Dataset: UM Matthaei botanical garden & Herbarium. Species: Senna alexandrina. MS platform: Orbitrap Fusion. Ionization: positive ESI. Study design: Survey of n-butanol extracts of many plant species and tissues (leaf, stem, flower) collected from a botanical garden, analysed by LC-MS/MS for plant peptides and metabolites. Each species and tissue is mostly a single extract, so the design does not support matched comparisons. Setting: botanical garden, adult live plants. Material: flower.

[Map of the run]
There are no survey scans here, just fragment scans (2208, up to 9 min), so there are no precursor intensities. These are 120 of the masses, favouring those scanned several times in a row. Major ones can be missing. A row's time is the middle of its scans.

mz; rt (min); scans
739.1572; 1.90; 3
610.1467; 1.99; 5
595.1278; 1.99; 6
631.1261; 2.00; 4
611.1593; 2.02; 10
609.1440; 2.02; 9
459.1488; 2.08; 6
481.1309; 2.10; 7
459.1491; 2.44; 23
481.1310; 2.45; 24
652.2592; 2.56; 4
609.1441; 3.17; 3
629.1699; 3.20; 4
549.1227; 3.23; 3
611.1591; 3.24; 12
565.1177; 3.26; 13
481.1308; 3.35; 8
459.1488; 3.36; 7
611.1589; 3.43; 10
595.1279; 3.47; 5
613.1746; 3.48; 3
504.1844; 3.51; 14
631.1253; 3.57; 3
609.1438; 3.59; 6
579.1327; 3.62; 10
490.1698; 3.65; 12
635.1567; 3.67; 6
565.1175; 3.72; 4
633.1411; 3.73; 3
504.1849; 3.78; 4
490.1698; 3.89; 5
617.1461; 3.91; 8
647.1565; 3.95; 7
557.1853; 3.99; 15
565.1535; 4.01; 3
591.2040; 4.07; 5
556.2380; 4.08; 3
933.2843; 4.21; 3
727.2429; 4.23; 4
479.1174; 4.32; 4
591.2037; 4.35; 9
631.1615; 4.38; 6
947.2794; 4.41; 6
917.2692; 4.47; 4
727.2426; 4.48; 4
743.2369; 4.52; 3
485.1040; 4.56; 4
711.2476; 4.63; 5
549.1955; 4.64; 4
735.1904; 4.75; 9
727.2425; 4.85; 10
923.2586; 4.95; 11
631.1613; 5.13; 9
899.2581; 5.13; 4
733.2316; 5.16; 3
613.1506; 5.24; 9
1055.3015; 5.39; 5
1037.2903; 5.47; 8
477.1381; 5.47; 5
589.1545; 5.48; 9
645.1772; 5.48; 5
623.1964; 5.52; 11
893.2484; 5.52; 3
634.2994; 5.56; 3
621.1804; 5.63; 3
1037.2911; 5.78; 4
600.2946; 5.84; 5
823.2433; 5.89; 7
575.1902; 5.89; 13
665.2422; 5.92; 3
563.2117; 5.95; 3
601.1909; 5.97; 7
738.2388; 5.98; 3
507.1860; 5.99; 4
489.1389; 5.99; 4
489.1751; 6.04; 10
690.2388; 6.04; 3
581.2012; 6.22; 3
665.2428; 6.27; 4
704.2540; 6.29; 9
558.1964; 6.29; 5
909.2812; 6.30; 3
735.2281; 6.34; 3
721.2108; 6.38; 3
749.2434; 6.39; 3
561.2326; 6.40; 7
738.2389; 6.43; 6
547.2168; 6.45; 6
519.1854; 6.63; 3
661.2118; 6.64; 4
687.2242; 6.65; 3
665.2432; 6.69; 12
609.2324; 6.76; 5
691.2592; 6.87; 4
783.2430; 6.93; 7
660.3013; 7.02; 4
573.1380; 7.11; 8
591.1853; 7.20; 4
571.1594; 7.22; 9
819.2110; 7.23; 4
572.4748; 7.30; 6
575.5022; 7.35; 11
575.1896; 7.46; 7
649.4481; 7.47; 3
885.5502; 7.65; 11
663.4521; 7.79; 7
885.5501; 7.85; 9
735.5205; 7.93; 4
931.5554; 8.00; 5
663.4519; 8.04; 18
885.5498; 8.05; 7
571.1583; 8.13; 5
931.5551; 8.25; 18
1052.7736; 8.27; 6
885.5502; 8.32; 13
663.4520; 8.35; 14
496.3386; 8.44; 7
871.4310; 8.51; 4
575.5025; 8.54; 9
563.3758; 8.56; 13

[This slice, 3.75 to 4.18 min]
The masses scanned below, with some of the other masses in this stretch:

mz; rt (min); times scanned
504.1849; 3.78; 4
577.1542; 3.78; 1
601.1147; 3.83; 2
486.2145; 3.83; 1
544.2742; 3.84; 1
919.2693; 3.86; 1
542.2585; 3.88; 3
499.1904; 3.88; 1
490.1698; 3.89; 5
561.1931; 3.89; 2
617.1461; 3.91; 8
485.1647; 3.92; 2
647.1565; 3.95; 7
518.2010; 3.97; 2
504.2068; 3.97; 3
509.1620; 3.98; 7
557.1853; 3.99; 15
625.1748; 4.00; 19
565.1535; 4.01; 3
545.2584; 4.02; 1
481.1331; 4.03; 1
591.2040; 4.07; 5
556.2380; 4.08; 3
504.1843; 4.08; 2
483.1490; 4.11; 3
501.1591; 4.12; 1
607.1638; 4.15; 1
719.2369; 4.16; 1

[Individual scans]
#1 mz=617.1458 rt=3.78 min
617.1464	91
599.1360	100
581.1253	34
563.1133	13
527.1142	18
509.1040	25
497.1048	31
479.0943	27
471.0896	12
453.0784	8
Composition C27H30NaO15+; not identified further. Likely class: Flavonoids.
Annotated peaks: 453.0784 C21H18NaO10+ | 471.0896 C21H20NaO11+ | 479.0943 C23H20NaO10+ | 497.1048 C23H22NaO11+ | 509.1040 C24H22NaO11+ | 527.1142 C24H24NaO12+ | 599.1360 C27H28NaO14+ | 617.1464 precursor

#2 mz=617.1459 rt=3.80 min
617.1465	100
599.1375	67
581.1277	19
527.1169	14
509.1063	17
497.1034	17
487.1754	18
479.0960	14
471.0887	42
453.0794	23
Likely formula C27H30O15 ([M+Na]+, ion C27H30NaO15+).
Chance of each structure for C27H30O15 [M+Na]+: CC1OC(Oc2cc(-c3cc(=O)c4c(O)c(C5OC(CO)C(O)C(O)C5O)c(O)cc4o3)ccc2O)C(O)C(O)C1O (in silico) (0.16) | not listed (0.84)
Annotated peaks: 453.0794 C21H18NaO10+ | 471.0887 C21H20NaO11+ | 497.1034 C23H22NaO11+ | 599.1375 C27H28NaO14+ | 617.1465 precursor

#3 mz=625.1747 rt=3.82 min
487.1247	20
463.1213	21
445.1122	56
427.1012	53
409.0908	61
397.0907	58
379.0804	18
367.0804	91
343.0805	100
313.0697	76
Composition C28H33O16+; not identified further.
Annotated peaks: 313.0697 C17H13O6+ | 343.0805 C18H15O7+ | 367.0804 C20H15O7+ | 397.0907 C21H17O8+ | 427.1012 C22H19O9+ | 445.1122 C22H21O10+ | 487.1247 C24H23O11+

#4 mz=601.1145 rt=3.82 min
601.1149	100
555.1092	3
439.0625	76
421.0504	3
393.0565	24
Tentative composition C26H26NaO15+. This ion alone may not settle the call.
Annotated peaks: 393.0565 C19H14NaO8+ | 439.0625 C20H16NaO10+ | 555.1092 C25H24NaO13+ | 601.1149 precursor

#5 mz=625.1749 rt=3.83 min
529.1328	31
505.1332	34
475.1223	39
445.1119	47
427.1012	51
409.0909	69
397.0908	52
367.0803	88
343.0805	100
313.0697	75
Composition C28H33O16+; not identified further.
Annotated peaks: 313.0697 C17H13O6+ | 343.0805 C18H15O7+ | 367.0803 C20H15O7+ | 397.0908 C21H17O8+ | 427.1012 C22H19O9+ | 445.1119 C22H21O10+ | 475.1223 C23H23O11+ | 505.1332 C24H25O12+ | 529.1328 C26H25O12+

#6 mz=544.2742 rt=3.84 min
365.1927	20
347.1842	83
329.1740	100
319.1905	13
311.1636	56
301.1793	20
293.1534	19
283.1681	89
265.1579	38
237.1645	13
Likely formula C26H38O11 ([M+NH4]+, ion C26H42NO11+).
Annotated peaks: 237.1645 C18H21+ | 265.1579 C19H21O+ | 283.1681 C19H23O2+ | 293.1534 C20H21O2+ | 301.1793 C19H25O3+ | 319.1905 C19H27O4+ | 347.1842 C20H27O5+

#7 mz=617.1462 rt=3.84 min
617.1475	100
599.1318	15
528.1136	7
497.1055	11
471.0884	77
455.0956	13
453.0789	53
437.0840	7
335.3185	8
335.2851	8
Composition C27H30NaO15+; not identified further.
Annotated peaks: 437.0840 C21H18NaO9+ | 453.0789 C21H18NaO10+ | 455.0956 C21H20NaO10+ | 471.0884 C21H20NaO11+ | 497.1055 C23H22NaO11+ | 617.1475 precursor

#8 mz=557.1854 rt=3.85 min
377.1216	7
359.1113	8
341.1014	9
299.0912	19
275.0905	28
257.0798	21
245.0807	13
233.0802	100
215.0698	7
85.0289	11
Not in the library, but it fragments like Torachrysone 8-O-|A-D-glucoside (COc1cc(OC2OC(COC3OC(CO)C(O)C(O)C3O)C(O)C(O)C2O)c2c(O)c(C(C)=O)c(C)cc2c1) offset by -14.0157 = -CH2. So [M+H]+ of C25H32O14. The link is tentative.
Annotated peaks: 85.0289 C4H5O2+ | 215.0698 C13H11O3+ | 233.0802 C13H13O4+ | 245.0807 C14H13O4+ | 257.0798 C15H13O4+ | 275.0905 C15H15O5+ | 299.0912 C17H15O5+ | 359.1113 C19H19O7+ | 377.1216 C19H21O8+

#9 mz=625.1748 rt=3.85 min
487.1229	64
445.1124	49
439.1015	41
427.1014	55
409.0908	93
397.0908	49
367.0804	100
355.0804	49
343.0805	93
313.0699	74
Composition C28H33O16+; not identified further.
Annotated peaks: 313.0699 C17H13O6+ | 343.0805 C18H15O7+ | 355.0804 C19H15O7+ | 367.0804 C20H15O7+ | 397.0908 C21H17O8+ | 427.1014 C22H19O9+ | 445.1124 C22H21O10+ | 487.1229 C24H23O11+

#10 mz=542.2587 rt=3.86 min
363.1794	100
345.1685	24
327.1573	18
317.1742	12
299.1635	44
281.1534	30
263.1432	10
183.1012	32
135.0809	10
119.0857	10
Likely formula C26H36O11 ([M+NH4]+, ion C26H40NO11+).
Annotated peaks: 119.0857 C9H11+ | 135.0809 C9H11O+ | 183.1012 C10H15O3+ | 263.1432 C19H19O+ | 281.1534 C19H21O2+ | 299.1635 C19H23O3+ | 317.1742 C19H25O4+ | 345.1685 C20H25O5+ | 363.1794 C20H27O6+

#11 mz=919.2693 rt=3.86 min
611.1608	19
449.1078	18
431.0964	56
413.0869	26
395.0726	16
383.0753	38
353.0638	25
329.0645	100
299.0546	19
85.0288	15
Likely formula C39H50O25 ([M+H]+, ion C39H51O25+).
Annotated peaks: 85.0288 C4H5O2+ | 299.0546 C16H11O6+ | 329.0645 C17H13O7+ | 383.0753 C20H15O8+ | 413.0869 C21H17O9+ | 431.0964 C21H19O10+ | 449.1078 C21H21O11+ | 611.1608 C27H31O16+

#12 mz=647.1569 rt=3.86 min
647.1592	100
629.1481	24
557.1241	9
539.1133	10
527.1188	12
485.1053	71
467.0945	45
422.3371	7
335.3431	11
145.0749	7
Likely formula C28H32O16 ([M+Na]+, ion C28H32NaO16+). This ion alone may not settle the call.
Annotated peaks: 467.0945 C22H20NaO10+ | 485.1053 C22H22NaO11+ | 629.1481 C28H30NaO15+ | 647.1592 precursor

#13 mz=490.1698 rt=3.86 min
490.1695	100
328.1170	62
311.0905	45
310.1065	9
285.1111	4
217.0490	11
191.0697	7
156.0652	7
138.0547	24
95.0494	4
Likely formula C24H27NO10 ([M+H]+, ion C24H28NO10+).
Annotated peaks: 95.0494 C6H7O+ | 138.0547 C7H8NO2+ | 156.0652 C7H10NO3+ | 191.0697 C11H11O3+ | 217.0490 C12H9O4+ | 285.1111 C17H17O4+ | 310.1065 C18H16NO4+ | 311.0905 C18H15O5+ | 328.1170 C18H18NO5+ | 490.1695 precursor

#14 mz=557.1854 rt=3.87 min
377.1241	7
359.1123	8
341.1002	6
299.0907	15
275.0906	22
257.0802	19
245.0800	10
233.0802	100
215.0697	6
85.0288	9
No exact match. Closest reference: Torachrysone 8-O-|A-D-glucoside, COc1cc(OC2OC(COC3OC(CO)C(O)C(O)C3O)C(O)C(O)C2O)c2c(O)c(C(C)=O)c(C)cc2c1 ([M+H]+ 571.2021), shifted by -14.0157 (-CH2). Likely C25H32O14, observed as [M+H]+. Reads as one CH2 fewer (demethylated form or lower homolog). Treat the relationship as a lead only.
Annotated peaks: 85.0288 C4H5O2+ | 215.0697 C13H11O3+ | 233.0802 C13H13O4+ | 245.0800 C14H13O4+ | 257.0802 C15H13O4+ | 275.0906 C15H15O5+ | 299.0907 C17H15O5+ | 359.1123 C19H19O7+ | 377.1241 C19H21O8+

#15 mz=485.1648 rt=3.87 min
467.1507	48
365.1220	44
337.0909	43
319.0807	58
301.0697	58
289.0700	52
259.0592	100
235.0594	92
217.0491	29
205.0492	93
Tentative composition C22H29O12+.
Annotated peaks: 205.0492 C11H9O4+ | 217.0491 C12H9O4+ | 235.0594 C12H11O5+ | 259.0592 C14H11O5+ | 289.0700 C15H13O6+ | 319.0807 C16H15O7+ | 337.0909 C16H17O8+ | 365.1220 C18H21O8+

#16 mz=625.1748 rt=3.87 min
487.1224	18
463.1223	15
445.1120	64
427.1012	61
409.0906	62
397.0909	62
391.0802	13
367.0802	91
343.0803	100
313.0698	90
Composition C28H33O16+; not identified further.
Annotated peaks: 313.0698 C17H13O6+ | 343.0803 C18H15O7+ | 367.0802 C20H15O7+ | 397.0909 C21H17O8+ | 427.1012 C22H19O9+ | 445.1120 C22H21O10+ | 463.1223 C22H23O11+ | 487.1224 C24H23O11+

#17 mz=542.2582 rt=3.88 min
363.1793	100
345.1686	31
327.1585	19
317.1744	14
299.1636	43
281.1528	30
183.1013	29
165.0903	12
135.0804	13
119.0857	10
Likely formula C26H36O11 ([M+NH4]+, ion C26H40NO11+).
Annotated peaks: 119.0857 C9H11+ | 135.0804 C9H11O+ | 165.0903 C10H13O2+ | 183.1013 C10H15O3+ | 281.1528 C19H21O2+ | 299.1636 C19H23O3+ | 317.1744 C19H25O4+ | 345.1686 C20H25O5+ | 363.1793 C20H27O6+

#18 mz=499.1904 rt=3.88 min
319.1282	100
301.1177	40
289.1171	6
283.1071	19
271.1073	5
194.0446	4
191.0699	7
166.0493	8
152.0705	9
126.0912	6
Likely formula C22H30N2O11 ([M+H]+, ion C22H31N2O11+).
Annotated peaks: 126.0912 C7H12NO+ | 152.0705 C8H10NO2+ | 166.0493 C8H8NO3+ | 191.0699 C11H11O3+ | 194.0446 C9H8NO4+ | 271.1073 C15H15N2O3+ | 289.1171 C15H17N2O4+ | 301.1177 C16H17N2O4+ | 319.1282 C16H19N2O5+

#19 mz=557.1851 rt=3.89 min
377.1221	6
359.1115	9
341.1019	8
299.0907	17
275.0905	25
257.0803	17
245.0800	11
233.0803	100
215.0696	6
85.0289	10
Level 3: related to the [M+H]+ ion of Torachrysone 8-O-|A-D-glucoside, COc1cc(OC2OC(COC3OC(CO)C(O)C(O)C3O)C(O)C(O)C2O)c2c(O)c(C(C)=O)c(C)cc2c1, with -CH2 (-14.0157 Da). That gives C25H32O14 ([M+H]+). Suggests one CH2 fewer (demethylated form or lower homolog). The link is tentative.
Annotated peaks: 85.0289 C4H5O2+ | 215.0696 C13H11O3+ | 233.0803 C13H13O4+ | 245.0800 C14H13O4+ | 257.0803 C15H13O4+ | 275.0905 C15H15O5+ | 299.0907 C17H15O5+ | 359.1115 C19H19O7+ | 377.1221 C19H21O8+

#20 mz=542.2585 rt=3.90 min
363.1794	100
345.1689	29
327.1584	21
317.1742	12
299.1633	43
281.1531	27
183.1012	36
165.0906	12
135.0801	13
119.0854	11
Likely formula C26H36O11 ([M+NH4]+, ion C26H40NO11+).
Annotated peaks: 119.0854 C9H11+ | 135.0801 C9H11O+ | 165.0906 C10H13O2+ | 183.1012 C10H15O3+ | 281.1531 C19H21O2+ | 299.1633 C19H23O3+ | 317.1742 C19H25O4+ | 345.1689 C20H25O5+ | 363.1794 C20H27O6+

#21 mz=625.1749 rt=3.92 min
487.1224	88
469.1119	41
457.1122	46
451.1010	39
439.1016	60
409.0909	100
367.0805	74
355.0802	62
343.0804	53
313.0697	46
Composition C28H33O16+; not identified further.
Annotated peaks: 313.0697 C17H13O6+ | 343.0804 C18H15O7+ | 355.0802 C19H15O7+ | 367.0805 C20H15O7+ | 457.1122 C23H21O10+ | 487.1224 C24H23O11+

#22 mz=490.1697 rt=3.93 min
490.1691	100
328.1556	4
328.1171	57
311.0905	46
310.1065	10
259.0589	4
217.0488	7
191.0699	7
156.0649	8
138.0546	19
Likely formula C24H27NO10 ([M+H]+, ion C24H28NO10+).
Annotated peaks: 138.0546 C7H8NO2+ | 156.0649 C7H10NO3+ | 191.0699 C11H11O3+ | 217.0488 C12H9O4+ | 310.1065 C18H16NO4+ | 311.0905 C18H15O5+ | 328.1171 C18H18NO5+ | 328.1556 C19H22NO4+ | 490.1691 precursor

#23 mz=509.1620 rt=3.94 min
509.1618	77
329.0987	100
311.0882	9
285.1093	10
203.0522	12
Likely formula C22H30O12 ([M+Na]+, ion C22H30NaO12+).
Annotated peaks: 203.0522 C6H12NaO6+ | 285.1093 C15H18NaO4+ | 311.0882 C16H16NaO5+ | 329.0987 C16H18NaO6+ | 509.1618 precursor

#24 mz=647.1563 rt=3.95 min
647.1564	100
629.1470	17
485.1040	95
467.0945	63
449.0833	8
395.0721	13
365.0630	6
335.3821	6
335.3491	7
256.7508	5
Likely formula C28H32O16 ([M+Na]+, ion C28H32NaO16+).
Chance of each structure for C28H32O16 [M+Na]+: 7-O-glucosylisoscoparin, COc1cc(-c2cc(=O)c3c(O)c(C4OC(CO)C(O)C(O)C4O)c(OC4OC(CO)C(O)C(O)C4O)cc3o2)ccc1O (0.10) | Isoscoparin 2''-O-glucoside, COc1cc(-c2cc(=O)c3c(O)c(C4OC(CO)C(O)C(O)C4OC4OC(CO)C(O)C(O)C4O)c(O)cc3o2)ccc1O (0.03) | not listed (0.87)
Annotated peaks: 365.0630 C18H14NaO7+ | 395.0721 C19H16NaO8+ | 449.0833 C22H18NaO9+ | 467.0945 C22H20NaO10+ | 485.1040 C22H22NaO11+ | 629.1470 C28H30NaO15+ | 647.1564 precursor

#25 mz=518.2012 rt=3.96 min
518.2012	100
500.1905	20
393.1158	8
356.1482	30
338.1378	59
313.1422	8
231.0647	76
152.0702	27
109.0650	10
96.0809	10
Tentative composition C26H32NO10+.
Annotated peaks: 96.0809 C6H10N+ | 109.0650 C7H9O+ | 152.0702 C8H10NO2+ | 231.0647 C13H11O4+ | 313.1422 C19H21O4+ | 338.1378 C20H20NO4+ | 356.1482 C20H22NO5+ | 500.1905 C26H30NO9+ | 518.2012 precursor

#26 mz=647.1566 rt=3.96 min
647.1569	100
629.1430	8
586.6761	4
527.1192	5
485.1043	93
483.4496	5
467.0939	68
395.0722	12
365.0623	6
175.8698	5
Composition C28H32NaO16+; not identified further.
Annotated peaks: 365.0623 C18H14NaO7+ | 395.0722 C19H16NaO8+ | 467.0939 C22H20NaO10+ | 485.1043 C22H22NaO11+ | 647.1569 precursor

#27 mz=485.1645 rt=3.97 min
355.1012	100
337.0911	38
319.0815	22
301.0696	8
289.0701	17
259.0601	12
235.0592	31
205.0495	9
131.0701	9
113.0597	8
Tentative composition C22H29O12+.
Annotated peaks: 113.0597 C6H9O2+ | 131.0701 C6H11O3+ | 205.0495 C11H9O4+ | 235.0592 C12H11O5+ | 259.0601 C14H11O5+ | 289.0701 C15H13O6+ | 319.0815 C16H15O7+ | 337.0911 C16H17O8+ | 355.1012 C16H19O9+

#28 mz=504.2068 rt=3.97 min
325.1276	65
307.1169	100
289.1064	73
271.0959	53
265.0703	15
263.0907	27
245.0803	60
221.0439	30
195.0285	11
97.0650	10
Likely formula C22H30O12 ([M+NH4]+, ion C22H34NO12+).
Annotated peaks: 97.0650 C6H9O+ | 195.0285 C9H7O5+ | 221.0439 C11H9O5+ | 245.0803 C14H13O4+ | 263.0907 C14H15O5+ | 265.0703 C13H13O6+ | 271.0959 C16H15O4+ | 307.1169 C16H19O6+ | 325.1276 C16H21O7+

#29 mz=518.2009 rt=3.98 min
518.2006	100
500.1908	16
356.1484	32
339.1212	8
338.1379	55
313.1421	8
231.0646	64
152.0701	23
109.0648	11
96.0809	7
Tentative composition C26H32NO10+.
Annotated peaks: 96.0809 C6H10N+ | 109.0648 C7H9O+ | 152.0701 C8H10NO2+ | 231.0646 C13H11O4+ | 338.1379 C20H20NO4+ | 356.1484 C20H22NO5+ | 500.1908 C26H30NO9+ | 518.2006 precursor

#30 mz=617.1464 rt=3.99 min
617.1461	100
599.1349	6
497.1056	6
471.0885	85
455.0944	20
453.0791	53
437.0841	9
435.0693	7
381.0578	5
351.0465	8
Likely 2''-O-rhamnosylisoorietin, CC1OC(OC2C(c3c(O)cc4oc(-c5ccc(O)c(O)c5)cc(=O)c4c3O)OC(CO)C(O)C2O)C(O)C(O)C1O or a close isomer (C27H30O15, [M+Na]+).
Chance of each structure for C27H30O15 [M+Na]+: 2''-O-rhamnosylisoorietin, CC1OC(OC2C(c3c(O)cc4oc(-c5ccc(O)c(O)c5)cc(=O)c4c3O)OC(CO)C(O)C2O)C(O)C(O)C1O (0.26) | Orientin 2''-O-rhamnoside, CC1OC(OC2C(c3c(O)cc(O)c4c(=O)cc(-c5ccc(O)c(O)c5)oc34)OC(CO)C(O)C2O)C(O)C(O)C1O (0.06) | CC1OC(OC2C(c3c(O)cc(O)c4c(=O)c(O)c(-c5ccc(O)cc5)oc34)OC(CO)C(O)C2O)C(O)C(O)C1O (0.03) | not listed (0.65)
Annotated peaks: 351.0465 C17H12NaO7+ | 381.0578 C18H14NaO8+ | 435.0693 C21H16NaO9+ | 437.0841 C21H18NaO9+ | 453.0791 C21H18NaO10+ | 455.0944 C21H20NaO10+ | 471.0885 C21H20NaO11+ | 497.1056 C23H22NaO11+ | 599.1349 C27H28NaO14+ | 617.1461 precursor

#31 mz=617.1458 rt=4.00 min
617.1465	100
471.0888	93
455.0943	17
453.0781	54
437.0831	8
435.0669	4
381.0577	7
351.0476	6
Likely 2''-O-rhamnosylisoorietin, CC1OC(OC2C(c3c(O)cc4oc(-c5ccc(O)c(O)c5)cc(=O)c4c3O)OC(CO)C(O)C2O)C(O)C(O)C1O or a close isomer (C27H30O15, [M+Na]+).
Chance of each structure for C27H30O15 [M+Na]+: 2''-O-rhamnosylisoorietin, CC1OC(OC2C(c3c(O)cc4oc(-c5ccc(O)c(O)c5)cc(=O)c4c3O)OC(CO)C(O)C2O)C(O)C(O)C1O (0.26) | Orientin 2''-O-rhamnoside, CC1OC(OC2C(c3c(O)cc(O)c4c(=O)cc(-c5ccc(O)c(O)c5)oc34)OC(CO)C(O)C2O)C(O)C(O)C1O (0.06) | CC1OC(OC2C(c3c(O)cc(O)c4c(=O)c(O)c(-c5ccc(O)cc5)oc34)OC(CO)C(O)C2O)C(O)C(O)C1O (0.03) | not listed (0.65)
Annotated peaks: 351.0476 C17H12NaO7+ | 381.0577 C18H14NaO8+ | 435.0669 C21H16NaO9+ | 437.0831 C21H18NaO9+ | 453.0781 C21H18NaO10+ | 455.0943 C21H20NaO10+ | 471.0888 C21H20NaO11+ | 617.1465 precursor

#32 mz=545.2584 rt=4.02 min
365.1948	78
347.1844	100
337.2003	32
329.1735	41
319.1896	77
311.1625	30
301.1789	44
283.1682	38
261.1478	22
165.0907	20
Likely formula C26H40O12 ([M+H]+, ion C26H41O12+).
Chance of each structure for C26H40O12 [M+H]+: Cinncassiol A 19-glucoside, CC1=C(C(C)COC2OC(CO)C(O)C(O)C2O)CC2(O)C3(C)CC(=O)OC4(C(O)C(C)CCC34O)C12O (0.06) | CC1=C(C(C)COC2OC(CO)C(O)C(O)C2O)CC2(O)C3(C)CC(=O)OC4C(C)CCC3(O)C4(O)C12O (0.04) | not listed (0.90)
Annotated peaks: 165.0907 C10H13O2+ | 261.1478 C16H21O3+ | 283.1682 C19H23O2+ | 301.1789 C19H25O3+ | 319.1896 C19H27O4+ | 337.2003 C19H29O5+ | 347.1844 C20H27O5+ | 365.1948 C20H29O6+

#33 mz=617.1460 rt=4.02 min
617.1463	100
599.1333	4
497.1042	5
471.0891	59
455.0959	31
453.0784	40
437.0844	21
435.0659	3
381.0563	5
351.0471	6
Likely 2''-O-rhamnosylisoorietin, CC1OC(OC2C(c3c(O)cc4oc(-c5ccc(O)c(O)c5)cc(=O)c4c3O)OC(CO)C(O)C2O)C(O)C(O)C1O or a close isomer (C27H30O15, [M+Na]+).
Chance of each structure for C27H30O15 [M+Na]+: 2''-O-rhamnosylisoorietin, CC1OC(OC2C(c3c(O)cc4oc(-c5ccc(O)c(O)c5)cc(=O)c4c3O)OC(CO)C(O)C2O)C(O)C(O)C1O (0.25) | Orientin 2''-O-rhamnoside, CC1OC(OC2C(c3c(O)cc(O)c4c(=O)cc(-c5ccc(O)c(O)c5)oc34)OC(CO)C(O)C2O)C(O)C(O)C1O (0.06) | CC1OC(OC2C(c3c(O)cc(O)c4c(=O)c(O)c(-c5ccc(O)cc5)oc34)OC(CO)C(O)C2O)C(O)C(O)C1O (0.03) | not listed (0.66)
Annotated peaks: 351.0471 C17H12NaO7+ | 437.0844 C21H18NaO9+ | 453.0784 C21H18NaO10+ | 455.0959 C21H20NaO10+ | 471.0891 C21H20NaO11+ | 497.1042 C23H22NaO11+ | 617.1463 precursor

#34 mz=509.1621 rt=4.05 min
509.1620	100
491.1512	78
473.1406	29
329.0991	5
Likely formula C22H30O12 ([M+Na]+, ion C22H30NaO12+). A better scan would help confirm this.
Annotated peaks: 329.0991 C16H18NaO6+ | 491.1512 C22H28NaO11+ | 509.1620 precursor

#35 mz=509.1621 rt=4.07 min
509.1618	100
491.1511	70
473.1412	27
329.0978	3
Likely formula C22H30O12 ([M+Na]+, ion C22H30NaO12+). A better scan would help confirm this.
Annotated peaks: 491.1511 C22H28NaO11+ | 509.1618 precursor

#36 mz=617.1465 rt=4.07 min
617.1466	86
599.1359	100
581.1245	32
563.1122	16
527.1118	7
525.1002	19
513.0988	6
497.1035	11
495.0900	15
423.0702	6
[M+Na]+ of C27H30O15, probably Vicenin 2, O=c1cc(-c2ccc(O)cc2)oc2c(C3OC(CO)C(O)C(O)C3O)c(O)c(C3OC(CO)C(O)C(O)C3O)c(O)c12. Likely class: Flavonoids.
Chance of each structure for C27H30O15 [M+Na]+: Vicenin 2, O=c1cc(-c2ccc(O)cc2)oc2c(C3OC(CO)C(O)C(O)C3O)c(O)c(C3OC(CO)C(O)C(O)C3O)c(O)c12 (0.77) | O=c1c(-c2ccc(O)cc2)coc2c(C3OC(CO)C(O)C(O)C3O)c(O)c(C3OC(CO)C(O)C(O)C3O)c(O)c12 (0.04) | not listed (0.19)
Annotated peaks: 423.0702 C20H16NaO9+ | 495.0900 C23H20NaO11+ | 497.1035 C23H22NaO11+ | 513.0988 C23H22NaO12+ | 525.1002 C24H22NaO12+ | 599.1359 C27H28NaO14+ | 617.1466 precursor

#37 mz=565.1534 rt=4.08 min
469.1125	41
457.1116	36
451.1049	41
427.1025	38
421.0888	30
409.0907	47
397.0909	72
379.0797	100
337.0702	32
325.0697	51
Composition C26H29O14+; not identified further.
Annotated peaks: 325.0697 C18H13O6+ | 337.0702 C19H13O6+ | 397.0909 C21H17O8+ | 427.1025 C22H19O9+ | 451.1049 C24H19O9+ | 457.1116 C23H21O10+ | 469.1125 C24H21O10+

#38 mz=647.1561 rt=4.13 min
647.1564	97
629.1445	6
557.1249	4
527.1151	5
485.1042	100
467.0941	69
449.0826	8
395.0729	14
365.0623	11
Likely formula C28H32O16 ([M+Na]+, ion C28H32NaO16+).
Chance of each structure for C28H32O16 [M+Na]+: 7-O-glucosylisoscoparin, COc1cc(-c2cc(=O)c3c(O)c(C4OC(CO)C(O)C(O)C4O)c(OC4OC(CO)C(O)C(O)C4O)cc3o2)ccc1O (0.10) | Isoscoparin 2''-O-glucoside, COc1cc(-c2cc(=O)c3c(O)c(C4OC(CO)C(O)C(O)C4OC4OC(CO)C(O)C(O)C4O)c(O)cc3o2)ccc1O (0.03) | not listed (0.87)
Annotated peaks: 365.0623 C18H14NaO7+ | 395.0729 C19H16NaO8+ | 449.0826 C22H18NaO9+ | 467.0941 C22H20NaO10+ | 485.1042 C22H22NaO11+ | 527.1151 C24H24NaO12+ | 557.1249 C25H26NaO13+ | 647.1564 precursor

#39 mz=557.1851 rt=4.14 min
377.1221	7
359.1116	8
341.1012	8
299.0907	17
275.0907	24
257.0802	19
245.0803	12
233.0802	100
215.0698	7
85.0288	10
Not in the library, but it fragments like Torachrysone 8-O-|A-D-glucoside (COc1cc(OC2OC(COC3OC(CO)C(O)C(O)C3O)C(O)C(O)C2O)c2c(O)c(C(C)=O)c(C)cc2c1) offset by -14.0157 = -CH2. So [M+H]+ of C25H32O14. Likely change: one CH2 fewer (demethylated form or lower homolog). The link is tentative.
Annotated peaks: 85.0288 C4H5O2+ | 215.0698 C13H11O3+ | 233.0802 C13H13O4+ | 245.0803 C14H13O4+ | 257.0802 C15H13O4+ | 275.0907 C15H15O5+ | 299.0907 C17H15O5+ | 359.1116 C19H19O7+ | 377.1221 C19H21O8+

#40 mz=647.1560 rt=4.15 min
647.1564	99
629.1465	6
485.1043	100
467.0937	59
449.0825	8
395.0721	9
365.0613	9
Likely formula C28H32O16 ([M+Na]+, ion C28H32NaO16+).
Chance of each structure for C28H32O16 [M+Na]+: 7-O-glucosylisoscoparin, COc1cc(-c2cc(=O)c3c(O)c(C4OC(CO)C(O)C(O)C4O)c(OC4OC(CO)C(O)C(O)C4O)cc3o2)ccc1O (0.10) | Isoscoparin 2''-O-glucoside, COc1cc(-c2cc(=O)c3c(O)c(C4OC(CO)C(O)C(O)C4OC4OC(CO)C(O)C(O)C4O)c(O)cc3o2)ccc1O (0.03) | not listed (0.87)
Annotated peaks: 395.0721 C19H16NaO8+ | 449.0825 C22H18NaO9+ | 467.0937 C22H20NaO10+ | 485.1043 C22H22NaO11+ | 629.1465 C28H30NaO15+ | 647.1564 precursor

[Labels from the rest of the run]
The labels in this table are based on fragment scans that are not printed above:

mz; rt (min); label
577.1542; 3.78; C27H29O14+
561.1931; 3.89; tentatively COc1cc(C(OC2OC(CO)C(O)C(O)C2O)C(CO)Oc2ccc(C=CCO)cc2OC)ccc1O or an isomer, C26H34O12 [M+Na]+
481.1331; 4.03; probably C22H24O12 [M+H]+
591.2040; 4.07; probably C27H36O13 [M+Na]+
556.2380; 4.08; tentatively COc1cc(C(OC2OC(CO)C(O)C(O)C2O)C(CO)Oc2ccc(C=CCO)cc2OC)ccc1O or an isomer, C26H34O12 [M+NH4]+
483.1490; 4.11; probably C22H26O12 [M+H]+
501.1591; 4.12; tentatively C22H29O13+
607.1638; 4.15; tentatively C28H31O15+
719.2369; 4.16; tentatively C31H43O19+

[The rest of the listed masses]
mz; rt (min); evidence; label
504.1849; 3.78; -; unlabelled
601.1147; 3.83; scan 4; tentatively C26H26NaO15+
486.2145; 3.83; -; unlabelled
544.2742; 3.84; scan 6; probably C26H38O11 [M+NH4]+
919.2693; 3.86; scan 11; probably C39H50O25 [M+H]+
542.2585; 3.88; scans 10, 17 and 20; probably C26H36O11 [M+NH4]+
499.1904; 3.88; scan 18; probably C22H30N2O11 [M+H]+
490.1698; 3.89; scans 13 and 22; probably C24H27NO10 [M+H]+
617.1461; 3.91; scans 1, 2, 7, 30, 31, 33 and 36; likely 2''-O-rhamnosylisoorietin or an isomer, C27H30O15 [M+Na]+
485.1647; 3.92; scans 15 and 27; tentatively C22H29O12+
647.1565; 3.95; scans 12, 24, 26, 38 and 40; probably C28H32O16 [M+Na]+
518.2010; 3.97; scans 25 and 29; tentatively C26H32NO10+
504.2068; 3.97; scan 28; probably C22H30O12 [M+NH4]+
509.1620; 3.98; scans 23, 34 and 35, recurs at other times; probably C22H30O12 [M+Na]+ (perhaps background, or a peak's tail)
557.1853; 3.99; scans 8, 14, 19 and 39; probably C25H32O14 [M+H]+
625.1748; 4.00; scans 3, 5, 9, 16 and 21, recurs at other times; C28H33O16+ (perhaps background, or a peak's tail)
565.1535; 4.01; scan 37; C26H29O14+
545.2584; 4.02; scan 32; probably C26H40O12 [M+H]+
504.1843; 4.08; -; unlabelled